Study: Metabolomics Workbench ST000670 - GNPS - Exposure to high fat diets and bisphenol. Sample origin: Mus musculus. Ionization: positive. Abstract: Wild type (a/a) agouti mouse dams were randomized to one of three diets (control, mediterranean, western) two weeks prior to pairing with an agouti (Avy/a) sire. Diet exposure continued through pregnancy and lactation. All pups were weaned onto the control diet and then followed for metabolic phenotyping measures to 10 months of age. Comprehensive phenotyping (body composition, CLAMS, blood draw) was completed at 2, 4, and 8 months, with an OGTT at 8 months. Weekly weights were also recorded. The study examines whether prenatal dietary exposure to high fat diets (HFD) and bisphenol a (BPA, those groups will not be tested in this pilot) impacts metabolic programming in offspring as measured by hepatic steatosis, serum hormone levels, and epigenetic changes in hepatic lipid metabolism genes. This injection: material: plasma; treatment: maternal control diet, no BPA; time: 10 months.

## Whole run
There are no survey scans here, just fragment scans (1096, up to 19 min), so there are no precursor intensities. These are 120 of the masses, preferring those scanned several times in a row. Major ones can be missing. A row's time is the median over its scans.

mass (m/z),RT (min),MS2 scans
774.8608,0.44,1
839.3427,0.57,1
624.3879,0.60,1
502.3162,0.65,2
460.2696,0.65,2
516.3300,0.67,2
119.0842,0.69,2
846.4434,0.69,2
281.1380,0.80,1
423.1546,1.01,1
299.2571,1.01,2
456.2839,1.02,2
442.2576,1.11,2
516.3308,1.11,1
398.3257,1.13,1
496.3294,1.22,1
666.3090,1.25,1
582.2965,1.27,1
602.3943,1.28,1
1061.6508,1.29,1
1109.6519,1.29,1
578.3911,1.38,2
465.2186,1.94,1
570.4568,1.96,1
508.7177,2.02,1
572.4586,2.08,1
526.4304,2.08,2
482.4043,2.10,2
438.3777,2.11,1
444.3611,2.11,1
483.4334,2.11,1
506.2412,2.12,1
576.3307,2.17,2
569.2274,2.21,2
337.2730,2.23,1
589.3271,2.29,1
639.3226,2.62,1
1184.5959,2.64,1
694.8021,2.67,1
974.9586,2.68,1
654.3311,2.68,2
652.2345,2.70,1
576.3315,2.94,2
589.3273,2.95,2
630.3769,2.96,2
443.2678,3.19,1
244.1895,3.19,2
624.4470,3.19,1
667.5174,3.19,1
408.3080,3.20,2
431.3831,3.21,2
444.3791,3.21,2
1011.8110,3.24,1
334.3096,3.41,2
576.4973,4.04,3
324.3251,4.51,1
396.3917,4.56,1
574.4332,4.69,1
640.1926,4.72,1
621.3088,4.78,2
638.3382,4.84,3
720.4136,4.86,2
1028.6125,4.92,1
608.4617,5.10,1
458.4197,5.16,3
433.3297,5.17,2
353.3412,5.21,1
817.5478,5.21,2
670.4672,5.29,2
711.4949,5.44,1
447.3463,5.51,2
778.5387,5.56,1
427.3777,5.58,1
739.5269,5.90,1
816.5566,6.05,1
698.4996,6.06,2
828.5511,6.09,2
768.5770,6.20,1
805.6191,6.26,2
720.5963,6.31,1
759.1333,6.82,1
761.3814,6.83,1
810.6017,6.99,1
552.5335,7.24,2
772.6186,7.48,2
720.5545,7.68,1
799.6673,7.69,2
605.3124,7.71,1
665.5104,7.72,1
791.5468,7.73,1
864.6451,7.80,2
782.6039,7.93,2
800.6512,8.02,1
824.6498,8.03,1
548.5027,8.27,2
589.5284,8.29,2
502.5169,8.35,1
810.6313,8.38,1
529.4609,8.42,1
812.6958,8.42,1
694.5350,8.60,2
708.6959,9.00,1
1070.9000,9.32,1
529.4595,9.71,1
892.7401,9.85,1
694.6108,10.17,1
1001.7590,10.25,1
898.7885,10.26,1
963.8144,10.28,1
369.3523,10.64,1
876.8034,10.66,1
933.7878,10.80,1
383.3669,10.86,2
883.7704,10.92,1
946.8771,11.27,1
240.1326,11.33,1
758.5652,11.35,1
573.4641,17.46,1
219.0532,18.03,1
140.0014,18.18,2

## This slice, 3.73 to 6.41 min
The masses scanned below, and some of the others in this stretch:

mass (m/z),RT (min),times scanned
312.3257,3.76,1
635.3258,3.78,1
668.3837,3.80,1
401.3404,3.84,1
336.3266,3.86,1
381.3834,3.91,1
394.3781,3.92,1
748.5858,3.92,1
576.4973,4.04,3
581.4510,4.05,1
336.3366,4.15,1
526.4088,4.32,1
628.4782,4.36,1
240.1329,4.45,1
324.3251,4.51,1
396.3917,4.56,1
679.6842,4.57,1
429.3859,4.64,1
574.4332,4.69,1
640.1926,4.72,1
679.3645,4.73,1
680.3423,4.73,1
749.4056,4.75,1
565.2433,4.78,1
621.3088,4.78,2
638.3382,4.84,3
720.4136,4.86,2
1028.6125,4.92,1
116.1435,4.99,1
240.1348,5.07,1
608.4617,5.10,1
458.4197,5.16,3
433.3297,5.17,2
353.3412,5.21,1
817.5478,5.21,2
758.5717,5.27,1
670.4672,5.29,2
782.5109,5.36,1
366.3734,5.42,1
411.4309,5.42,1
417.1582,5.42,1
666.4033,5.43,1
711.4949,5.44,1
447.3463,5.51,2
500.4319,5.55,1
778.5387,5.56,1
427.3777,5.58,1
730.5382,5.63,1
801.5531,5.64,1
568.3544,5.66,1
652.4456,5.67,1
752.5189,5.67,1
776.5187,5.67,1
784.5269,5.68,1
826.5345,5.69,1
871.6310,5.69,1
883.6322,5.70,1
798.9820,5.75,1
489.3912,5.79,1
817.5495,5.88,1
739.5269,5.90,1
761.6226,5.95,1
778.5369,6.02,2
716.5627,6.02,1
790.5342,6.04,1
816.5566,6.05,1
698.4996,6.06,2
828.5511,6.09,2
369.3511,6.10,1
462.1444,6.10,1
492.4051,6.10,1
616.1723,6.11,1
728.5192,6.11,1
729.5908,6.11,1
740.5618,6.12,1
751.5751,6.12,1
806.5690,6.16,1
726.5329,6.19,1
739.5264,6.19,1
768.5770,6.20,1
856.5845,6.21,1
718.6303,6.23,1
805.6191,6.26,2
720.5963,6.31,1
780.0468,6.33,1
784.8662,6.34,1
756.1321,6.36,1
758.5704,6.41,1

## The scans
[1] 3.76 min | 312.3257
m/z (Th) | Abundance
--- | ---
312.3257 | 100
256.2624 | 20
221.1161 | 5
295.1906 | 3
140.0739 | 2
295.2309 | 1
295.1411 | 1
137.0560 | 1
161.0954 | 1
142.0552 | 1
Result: C20H42NO+; most likely C20H41NO as [M+H]+. No structure assigned. Estimated probability 0.91.
Peaks:
- m/z 256.2624 C16H34NO+ loss of C4H8
- m/z 312.3257 C20H42NO+ (precursor)

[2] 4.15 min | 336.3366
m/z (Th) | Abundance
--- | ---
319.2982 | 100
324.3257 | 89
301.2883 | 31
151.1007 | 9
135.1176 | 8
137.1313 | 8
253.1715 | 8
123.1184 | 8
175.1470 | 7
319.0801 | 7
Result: Small ions: 135.1176 C10H15+. No confident formula. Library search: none.

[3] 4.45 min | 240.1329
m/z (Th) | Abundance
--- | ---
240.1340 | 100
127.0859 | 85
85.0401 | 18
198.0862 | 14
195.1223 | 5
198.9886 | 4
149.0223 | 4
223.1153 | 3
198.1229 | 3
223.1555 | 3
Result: Tentative composition C11H18N3O3+. Estimated probability 0.59.
Peaks:
- m/z 85.0401 C3H5N2O+
- m/z 127.0859 C6H11N2O+
- m/z 198.0862 C8H12N3O3+ loss of C3H6
- m/z 240.1340 C11H18N3O3+ (precursor)

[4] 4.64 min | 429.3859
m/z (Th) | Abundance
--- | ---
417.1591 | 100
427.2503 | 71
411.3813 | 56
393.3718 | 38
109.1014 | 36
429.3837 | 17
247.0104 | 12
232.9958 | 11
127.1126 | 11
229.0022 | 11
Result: Small ions: 127.1126 C8H15O+, 109.1014 C8H13+. No confident formula. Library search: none.

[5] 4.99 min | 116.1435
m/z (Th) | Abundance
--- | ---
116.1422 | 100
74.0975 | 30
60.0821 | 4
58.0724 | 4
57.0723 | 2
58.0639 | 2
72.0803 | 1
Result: C7H18N+; most likely C7H17N as [M+H]+. No structure assigned. Estimated probability 0.95.
Peaks:
- m/z 58.0639 C3H8N+ loss of C4H10
- m/z 74.0975 C4H12N+ loss of C3H6
- m/z 116.1422 C7H18N+ (precursor)
Possible structures for C7H17N [M+H]+ (probability):
- Butylisopropylamine, CCCCNC(C)C 0.07
- CCCN(CC)CC 0.06
- something else 0.87

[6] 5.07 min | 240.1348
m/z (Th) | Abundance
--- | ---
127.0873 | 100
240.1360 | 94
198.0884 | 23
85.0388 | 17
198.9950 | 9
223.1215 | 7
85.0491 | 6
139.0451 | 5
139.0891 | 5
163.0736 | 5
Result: Tentative composition C11H18N3O3+. Estimated probability 0.59.
Peaks:
- m/z 85.0388 C3H5N2O+
- m/z 127.0873 C6H11N2O+
- m/z 198.0884 C8H12N3O3+ loss of C3H6
- m/z 240.1360 C11H18N3O3+ (precursor)

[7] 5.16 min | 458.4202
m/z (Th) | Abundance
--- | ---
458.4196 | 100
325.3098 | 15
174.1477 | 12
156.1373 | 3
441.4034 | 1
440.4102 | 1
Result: The ion is C27H56NO4+. Estimated probability 0.99.
Peaks:
- m/z 156.1373 C9H18NO+
- m/z 174.1477 C9H20NO2+
- m/z 325.3098 C21H41O2+
- m/z 440.4102 C27H54NO3+ loss of H2O
- m/z 458.4196 C27H56NO4+ (precursor)

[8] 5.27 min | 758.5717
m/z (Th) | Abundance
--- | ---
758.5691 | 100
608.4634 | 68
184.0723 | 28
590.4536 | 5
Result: C42H81NO8P+; most likely C42H80NO8P as [M+H]+. No structure assigned. Estimated probability 1.00. Likely class: Glycerophospholipids.
Peaks:
- m/z 184.0723 C5H15NO4P+
- m/z 590.4536 C32H65NO6P+
- m/z 758.5691 C42H81NO8P+ (precursor)

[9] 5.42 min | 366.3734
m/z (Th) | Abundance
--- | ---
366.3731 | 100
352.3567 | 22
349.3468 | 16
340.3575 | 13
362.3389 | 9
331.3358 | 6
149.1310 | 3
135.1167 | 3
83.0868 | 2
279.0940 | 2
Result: The ion is C24H48NO+. Estimated probability 1.00.
Peaks:
- m/z 135.1167 C10H15+
- m/z 149.1310 C11H17+
- m/z 331.3358 C24H43+ loss of H2O + NH3
- m/z 340.3575 C22H46NO+ loss of C2H2
- m/z 349.3468 C24H45O+ loss of NH3
- m/z 352.3567 C23H46NO+ loss of CH2
- m/z 366.3731 C24H48NO+ (precursor)

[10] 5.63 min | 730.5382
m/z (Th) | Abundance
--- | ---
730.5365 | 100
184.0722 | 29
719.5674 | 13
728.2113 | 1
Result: C40H77NO8P+; most likely C40H76NO8P as [M+H]+. No structure assigned. Estimated probability 0.89.
Peaks:
- m/z 184.0722 C5H15NO4P+
- m/z 730.5365 C40H77NO8P+ (precursor)

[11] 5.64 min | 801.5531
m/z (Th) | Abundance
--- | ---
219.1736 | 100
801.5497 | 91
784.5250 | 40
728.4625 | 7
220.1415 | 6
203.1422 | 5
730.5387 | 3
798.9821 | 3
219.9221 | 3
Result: [M+NH4]+ of C48H69N3O6; best candidate, uncertain: Irganox 3114, CC(C)(C)c1cc(Cn2c(=O)n(Cc3cc(C(C)(C)C)c(O)c(C(C)(C)C)c3)c(=O)n(Cc3cc(C(C)(C)C)c(O)c(C(C)(C)C)c3)c2=O)cc(C(C)(C)C)c1O. Estimated probability 0.66.
Peaks:
- m/z 203.1422 C14H19O+
- m/z 219.1736 C15H23O+
- m/z 728.4625 C44H62N3O6+ loss of C4H11N
- m/z 784.5250 C48H70N3O6+ loss of NH3
- m/z 801.5497 C48H73N4O6+ (precursor)
Possible structures for C48H69N3O6 [M+NH4]+ (probability):
- Irganox 3114, CC(C)(C)c1cc(Cn2c(=O)n(Cc3cc(C(C)(C)C)c(O)c(C(C)(C)C)c3)c(=O)n(Cc3cc(C(C)(C)C)c(O)c(C(C)(C)C)c3)c2=O)cc(C(C)(C)C)c1O 0.66
- something else 0.34

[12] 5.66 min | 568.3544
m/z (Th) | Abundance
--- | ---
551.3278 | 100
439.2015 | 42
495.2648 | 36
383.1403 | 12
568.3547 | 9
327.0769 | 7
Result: C34H51NO4P+; most likely C34H47O4P as [M+NH4]+. No structure assigned. Estimated probability 0.90.
Peaks:
- m/z 327.0769 C18H16O4P+
- m/z 383.1403 C22H24O4P+
- m/z 439.2015 C26H32O4P+
- m/z 495.2648 C30H40O4P+ loss of C4H11N
- m/z 551.3278 C34H48O4P+ loss of NH3
- m/z 568.3547 C34H51NO4P+ (precursor)
Possible structures for C34H47O4P [M+NH4]+ (probability):
- bis(2,4-ditert-butylphenyl) phenyl phosphate, CC(C)(C)c1ccc(OP(=O)(Oc2ccccc2)Oc2ccc(C(C)(C)C)cc2C(C)(C)C)c(C(C)(C)C)c1 0.22
- CC(C)(C)c1ccc(OP(=O)(Oc2ccc(C(C)(C)C)cc2)Oc2ccc(C(C)(C)C)cc2C(C)(C)C)cc1 (in silico) 0.12
- something else 0.66

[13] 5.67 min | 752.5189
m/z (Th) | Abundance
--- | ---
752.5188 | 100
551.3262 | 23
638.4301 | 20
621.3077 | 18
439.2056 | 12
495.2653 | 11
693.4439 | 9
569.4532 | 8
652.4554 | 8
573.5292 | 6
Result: Appears at about the same time as scan 10, and the two masses fit one molecule, C40H76NO8P, as [M+H]+ there and [M+Na]+ here. That would make the ion C40H76NNaO8P+.

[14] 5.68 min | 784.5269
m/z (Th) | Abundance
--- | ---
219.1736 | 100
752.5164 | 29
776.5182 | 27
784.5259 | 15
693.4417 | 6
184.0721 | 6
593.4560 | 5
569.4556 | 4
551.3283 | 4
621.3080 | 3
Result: Elutes with scan 11, and the two masses fit one molecule, C48H69N3O6, as [M+NH4]+ there and [M+H]+ here. [M+H]+ of C48H69N3O6; best candidate, uncertain: Irganox 3114, CC(C)(C)c1cc(Cn2c(=O)n(Cc3cc(C(C)(C)C)c(O)c(C(C)(C)C)c3)c(=O)n(Cc3cc(C(C)(C)C)c(O)c(C(C)(C)C)c3)c2=O)cc(C(C)(C)C)c1O. Estimated probability 0.67.
Peaks:
- m/z 219.1736 C15H23O+
- m/z 784.5259 C48H70N3O6+ (precursor)
Possible structures for C48H69N3O6 [M+H]+ (probability):
- Irganox 3114, CC(C)(C)c1cc(Cn2c(=O)n(Cc3cc(C(C)(C)C)c(O)c(C(C)(C)C)c3)c(=O)n(Cc3cc(C(C)(C)C)c(O)c(C(C)(C)C)c3)c2=O)cc(C(C)(C)C)c1O 0.67
- something else 0.33

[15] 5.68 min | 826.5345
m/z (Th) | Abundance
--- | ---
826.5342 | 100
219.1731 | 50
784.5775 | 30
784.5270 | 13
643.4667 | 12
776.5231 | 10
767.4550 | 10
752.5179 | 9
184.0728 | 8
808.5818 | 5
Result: C46H78NNaO8P+; most likely C46H78NO8P as [M+Na]+. No structure assigned. This scan alone may not settle the call. Estimated probability 0.89.

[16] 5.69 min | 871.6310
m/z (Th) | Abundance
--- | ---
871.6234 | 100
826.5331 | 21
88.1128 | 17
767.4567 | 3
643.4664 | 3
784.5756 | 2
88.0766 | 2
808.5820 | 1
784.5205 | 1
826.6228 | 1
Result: Small ions: 88.1128 C5H14N+, 88.0766 C4H10NO+. No confident formula. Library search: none.

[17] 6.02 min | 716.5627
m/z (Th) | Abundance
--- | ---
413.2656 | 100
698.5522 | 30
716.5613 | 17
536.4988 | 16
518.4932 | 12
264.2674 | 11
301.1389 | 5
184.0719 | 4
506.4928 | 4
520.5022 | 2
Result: Tentative composition C40H78NO9+.

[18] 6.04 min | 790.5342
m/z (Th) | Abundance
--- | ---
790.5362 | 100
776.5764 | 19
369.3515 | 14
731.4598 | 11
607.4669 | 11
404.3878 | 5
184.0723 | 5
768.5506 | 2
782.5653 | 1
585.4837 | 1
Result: Tentative composition C43H78NNaO8P+. This scan alone may not settle the call. Estimated probability 0.82.
Peaks:
- m/z 731.4598 C40H69NaO8P+ loss of C3H9N
- m/z 790.5362 C43H78NNaO8P+ (precursor)

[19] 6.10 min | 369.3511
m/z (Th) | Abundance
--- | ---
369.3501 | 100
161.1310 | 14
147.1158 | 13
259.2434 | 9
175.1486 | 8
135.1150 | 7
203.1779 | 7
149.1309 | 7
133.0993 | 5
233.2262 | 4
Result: The ion is C27H45+. This scan alone may not settle the call.

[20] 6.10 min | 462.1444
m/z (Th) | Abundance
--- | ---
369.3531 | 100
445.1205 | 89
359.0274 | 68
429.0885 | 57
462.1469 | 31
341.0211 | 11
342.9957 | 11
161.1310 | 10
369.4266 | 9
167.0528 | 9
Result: Reads as siloxane background ion. Estimated probability 0.95.

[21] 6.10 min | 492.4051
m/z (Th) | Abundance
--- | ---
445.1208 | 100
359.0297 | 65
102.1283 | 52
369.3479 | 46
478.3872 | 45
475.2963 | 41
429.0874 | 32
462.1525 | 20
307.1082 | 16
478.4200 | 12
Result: Small ions: 102.1283 C6H16N+. No confident formula. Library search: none.

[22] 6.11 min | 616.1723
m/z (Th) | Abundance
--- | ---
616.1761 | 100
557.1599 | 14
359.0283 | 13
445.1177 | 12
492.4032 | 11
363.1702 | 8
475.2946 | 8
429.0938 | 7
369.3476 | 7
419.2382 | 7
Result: Reads as siloxane background ion. This scan alone may not settle the call. Estimated probability 0.93.

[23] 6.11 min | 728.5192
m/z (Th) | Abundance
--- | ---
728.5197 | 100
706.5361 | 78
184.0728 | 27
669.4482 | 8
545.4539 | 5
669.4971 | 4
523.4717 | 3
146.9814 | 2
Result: The ion is C38H76NNaO8P+. This ion alone may not settle the call.

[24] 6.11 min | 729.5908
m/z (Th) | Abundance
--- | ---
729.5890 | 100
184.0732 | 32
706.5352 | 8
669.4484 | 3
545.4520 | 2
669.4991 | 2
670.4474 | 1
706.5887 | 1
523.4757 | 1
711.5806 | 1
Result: sphingomyelin; SM 36:2;O2; C41H81N2O6P; [M+H]+. Sum composition; the individual chains are not resolved.
Peaks:
- m/z 184.0732 C5H15NO4P+
- m/z 729.5890 C41H82N2O6P+ (precursor)

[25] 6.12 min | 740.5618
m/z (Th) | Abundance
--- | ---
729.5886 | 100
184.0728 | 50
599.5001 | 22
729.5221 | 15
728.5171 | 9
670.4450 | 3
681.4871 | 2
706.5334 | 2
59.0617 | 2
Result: Tentative composition C42H79NO7P+. This scan alone may not settle the call.

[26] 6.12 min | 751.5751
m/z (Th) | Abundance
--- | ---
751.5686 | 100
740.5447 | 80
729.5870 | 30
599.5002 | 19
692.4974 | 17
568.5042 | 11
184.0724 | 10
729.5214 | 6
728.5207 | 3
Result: Elutes with scan 24, and the two masses fit one molecule, C41H81N2O6P, as [M+H]+ there and [M+Na]+ here. That would make the ion C41H81N2NaO6P+.

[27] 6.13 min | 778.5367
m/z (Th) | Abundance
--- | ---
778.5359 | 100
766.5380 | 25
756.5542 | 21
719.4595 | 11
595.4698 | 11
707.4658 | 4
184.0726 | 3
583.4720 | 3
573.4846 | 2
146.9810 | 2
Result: A weak lead: PC 34:3, C42H78NO8P, [M+Na]+. Estimated probability 0.56.
Peaks:
- m/z 146.9810 C2H5NaO4P+
- m/z 707.4658 C38H69NaO8P+ loss of C4H9N
- m/z 719.4595 C39H69NaO8P+ loss of C3H9N
- m/z 778.5359 C42H78NNaO8P+ (precursor)

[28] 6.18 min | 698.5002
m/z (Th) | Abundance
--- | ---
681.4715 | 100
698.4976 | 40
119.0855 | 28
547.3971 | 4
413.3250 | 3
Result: Tentative composition C42H68NO7+. Estimated probability 0.58.
Peaks:
- m/z 119.0855 C9H11+
- m/z 547.3971 C33H55O6+
- m/z 681.4715 C42H65O7+ loss of NH3
- m/z 698.4976 C42H68NO7+ (precursor)
Possible structures for C42H64O7 [M+NH4]+ (probability):
- CCCCCCCCCCCCCCCCCC(=O)OCC(O)C1OC(c2ccc(C)c(C)c2)OC2COC(c3ccc(C)c(C)c3)OC21 0.14
- something else 0.86

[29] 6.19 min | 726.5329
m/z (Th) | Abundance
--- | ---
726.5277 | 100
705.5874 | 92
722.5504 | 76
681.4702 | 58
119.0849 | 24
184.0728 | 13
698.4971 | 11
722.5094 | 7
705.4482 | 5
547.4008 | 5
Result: Losses from the precursor: C2H4 to 698.4971, C2H7N to 681.4702. No confident formula. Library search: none.

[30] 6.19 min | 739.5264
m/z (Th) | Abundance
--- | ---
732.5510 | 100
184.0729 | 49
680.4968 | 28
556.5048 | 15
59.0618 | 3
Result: Tentative composition C37H76N2O10P+.

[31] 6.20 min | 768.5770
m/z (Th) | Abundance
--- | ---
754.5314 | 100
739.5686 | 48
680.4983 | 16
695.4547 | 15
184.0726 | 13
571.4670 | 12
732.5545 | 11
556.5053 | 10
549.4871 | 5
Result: Tentative composition C40H83NO10P+. This scan alone may not settle the call.

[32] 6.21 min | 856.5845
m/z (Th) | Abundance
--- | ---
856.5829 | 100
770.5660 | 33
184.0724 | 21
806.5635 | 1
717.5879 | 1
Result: Tentative composition C50H83NO8P+.

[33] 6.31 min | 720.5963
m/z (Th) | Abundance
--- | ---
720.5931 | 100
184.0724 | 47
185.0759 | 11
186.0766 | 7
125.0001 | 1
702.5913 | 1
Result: Lipid PC O-32:0 (C40H82NO7P, [M+H]+); chains and positions are not fixed. Estimated probability 0.91.
Peaks:
- m/z 184.0724 C5H15NO4P+
- m/z 720.5931 C40H83NO7P+ (precursor)

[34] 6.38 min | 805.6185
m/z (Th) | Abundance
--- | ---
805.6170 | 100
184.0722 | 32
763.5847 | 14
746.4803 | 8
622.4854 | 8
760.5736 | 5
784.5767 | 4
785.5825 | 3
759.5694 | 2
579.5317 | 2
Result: Likely the lipid SM 42:6;O2 (C47H85N2O6P, [M+H]+). This scan alone may not settle the call. Estimated probability 0.72.
Peaks:
- m/z 184.0722 C5H15NO4P+
- m/z 759.5694 C46H80O6P+ loss of CH6N2
- m/z 805.6170 C47H86N2O6P+ (precursor)

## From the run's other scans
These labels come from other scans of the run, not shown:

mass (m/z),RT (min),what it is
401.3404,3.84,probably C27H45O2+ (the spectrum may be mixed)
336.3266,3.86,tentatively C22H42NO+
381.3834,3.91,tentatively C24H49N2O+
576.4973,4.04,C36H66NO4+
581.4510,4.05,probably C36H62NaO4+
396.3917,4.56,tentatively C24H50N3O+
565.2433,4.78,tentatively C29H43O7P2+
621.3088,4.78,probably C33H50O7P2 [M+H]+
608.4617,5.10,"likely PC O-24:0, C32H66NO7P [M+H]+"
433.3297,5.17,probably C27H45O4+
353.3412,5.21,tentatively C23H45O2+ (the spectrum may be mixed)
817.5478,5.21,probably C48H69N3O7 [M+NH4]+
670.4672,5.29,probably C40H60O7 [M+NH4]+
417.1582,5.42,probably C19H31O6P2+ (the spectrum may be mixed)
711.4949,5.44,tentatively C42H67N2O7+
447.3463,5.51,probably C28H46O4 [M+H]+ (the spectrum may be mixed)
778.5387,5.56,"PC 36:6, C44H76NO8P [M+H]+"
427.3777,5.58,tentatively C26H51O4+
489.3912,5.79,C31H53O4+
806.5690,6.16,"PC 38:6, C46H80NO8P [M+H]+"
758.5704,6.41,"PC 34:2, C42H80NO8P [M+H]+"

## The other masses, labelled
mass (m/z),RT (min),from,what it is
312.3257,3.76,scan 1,probably C20H41NO [M+H]+
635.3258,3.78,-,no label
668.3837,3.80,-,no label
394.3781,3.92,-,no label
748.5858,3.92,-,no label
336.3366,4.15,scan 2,no label
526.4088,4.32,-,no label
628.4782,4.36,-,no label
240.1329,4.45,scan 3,tentatively C11H18N3O3+
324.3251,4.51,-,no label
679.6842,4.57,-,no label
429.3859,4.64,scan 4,no label
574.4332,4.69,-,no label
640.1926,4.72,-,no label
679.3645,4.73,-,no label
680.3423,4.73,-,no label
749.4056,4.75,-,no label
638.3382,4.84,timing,probably [M+NH4]+ of the molecule that gives 621.3088 (C33H50O7P2)
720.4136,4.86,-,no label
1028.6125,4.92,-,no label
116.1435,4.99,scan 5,probably C7H17N [M+H]+
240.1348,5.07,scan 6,tentatively C11H18N3O3+
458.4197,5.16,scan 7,C27H56NO4+
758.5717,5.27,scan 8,probably C42H80NO8P [M+H]+
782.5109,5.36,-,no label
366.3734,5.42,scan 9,C24H48NO+
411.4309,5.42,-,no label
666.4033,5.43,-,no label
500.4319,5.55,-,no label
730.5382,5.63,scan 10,probably C40H76NO8P [M+H]+
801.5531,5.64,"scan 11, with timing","probably [M+NH4]+ of the molecule that gives 784.5269 (tentatively Irganox 3114), usually a lab contaminant"
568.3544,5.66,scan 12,probably C34H47O4P [M+NH4]+
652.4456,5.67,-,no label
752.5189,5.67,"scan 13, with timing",probably [M+Na]+ of the molecule that gives 730.5382 (C40H76NO8P)
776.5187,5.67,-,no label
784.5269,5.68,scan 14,"tentatively Irganox 3114, C48H69N3O6 [M+H]+, usually a lab contaminant"
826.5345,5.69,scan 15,probably C46H78NO8P [M+Na]+
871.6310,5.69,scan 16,no label
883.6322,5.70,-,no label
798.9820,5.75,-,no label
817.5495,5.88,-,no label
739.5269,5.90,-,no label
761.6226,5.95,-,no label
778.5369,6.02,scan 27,"tentatively PC 34:3, C42H78NO8P [M+Na]+"
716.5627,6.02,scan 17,tentatively C40H78NO9+
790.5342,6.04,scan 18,tentatively C43H78NNaO8P+
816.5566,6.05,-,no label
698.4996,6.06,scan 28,tentatively C42H68NO7+
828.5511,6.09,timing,probably [M+Na]+ of the molecule that gives 806.5690 (PC 38:6)
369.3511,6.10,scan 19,probably C27H45+
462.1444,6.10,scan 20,probably a siloxane background ion
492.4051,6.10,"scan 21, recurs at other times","no label (perhaps background, or a peak's tail)"
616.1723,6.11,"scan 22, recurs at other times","probably a siloxane background ion (perhaps background, or a peak's tail)"
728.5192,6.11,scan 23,probably C38H76NNaO8P+
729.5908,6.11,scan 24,"SM 36:2;O2, C41H81N2O6P [M+H]+"
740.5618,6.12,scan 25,tentatively C42H79NO7P+
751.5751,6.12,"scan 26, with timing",probably [M+Na]+ of the molecule that gives 729.5908 (SM 36:2;O2)
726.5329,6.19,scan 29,no label
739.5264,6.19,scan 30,tentatively C37H76N2O10P+
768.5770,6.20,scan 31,tentatively C40H83NO10P+
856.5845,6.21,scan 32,tentatively C50H83NO8P+
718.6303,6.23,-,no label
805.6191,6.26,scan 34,"likely SM 42:6;O2, C47H85N2O6P [M+H]+"
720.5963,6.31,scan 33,"PC O-32:0, C40H82NO7P [M+H]+"
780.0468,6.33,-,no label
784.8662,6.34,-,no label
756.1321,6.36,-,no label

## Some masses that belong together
- At 4.78 min, 2 masses probably come from one molecule, C33H50O7P2: 621.3088 [M+H]+ and 638.3382 [M+NH4]+.
- At 5.63 min, 2 masses probably come from one molecule, C40H76NO8P: 730.5382 [M+H]+ and 752.5189 [M+Na]+.
- At 5.68 min, 2 masses probably come from one molecule, tentatively Irganox 3114 (C48H69N3O6), usually a lab contaminant: 784.5269 [M+H]+ and 801.5531 [M+NH4]+.
- At 6.11 min, 2 masses probably come from one molecule, SM 36:2;O2 (C41H81N2O6P): 729.5908 [M+H]+ and 751.5751 [M+Na]+.
- At 6.16 min, 2 masses probably come from one molecule, PC 38:6 (C46H80NO8P): 806.5690 [M+H]+ and 828.5511 [M+Na]+.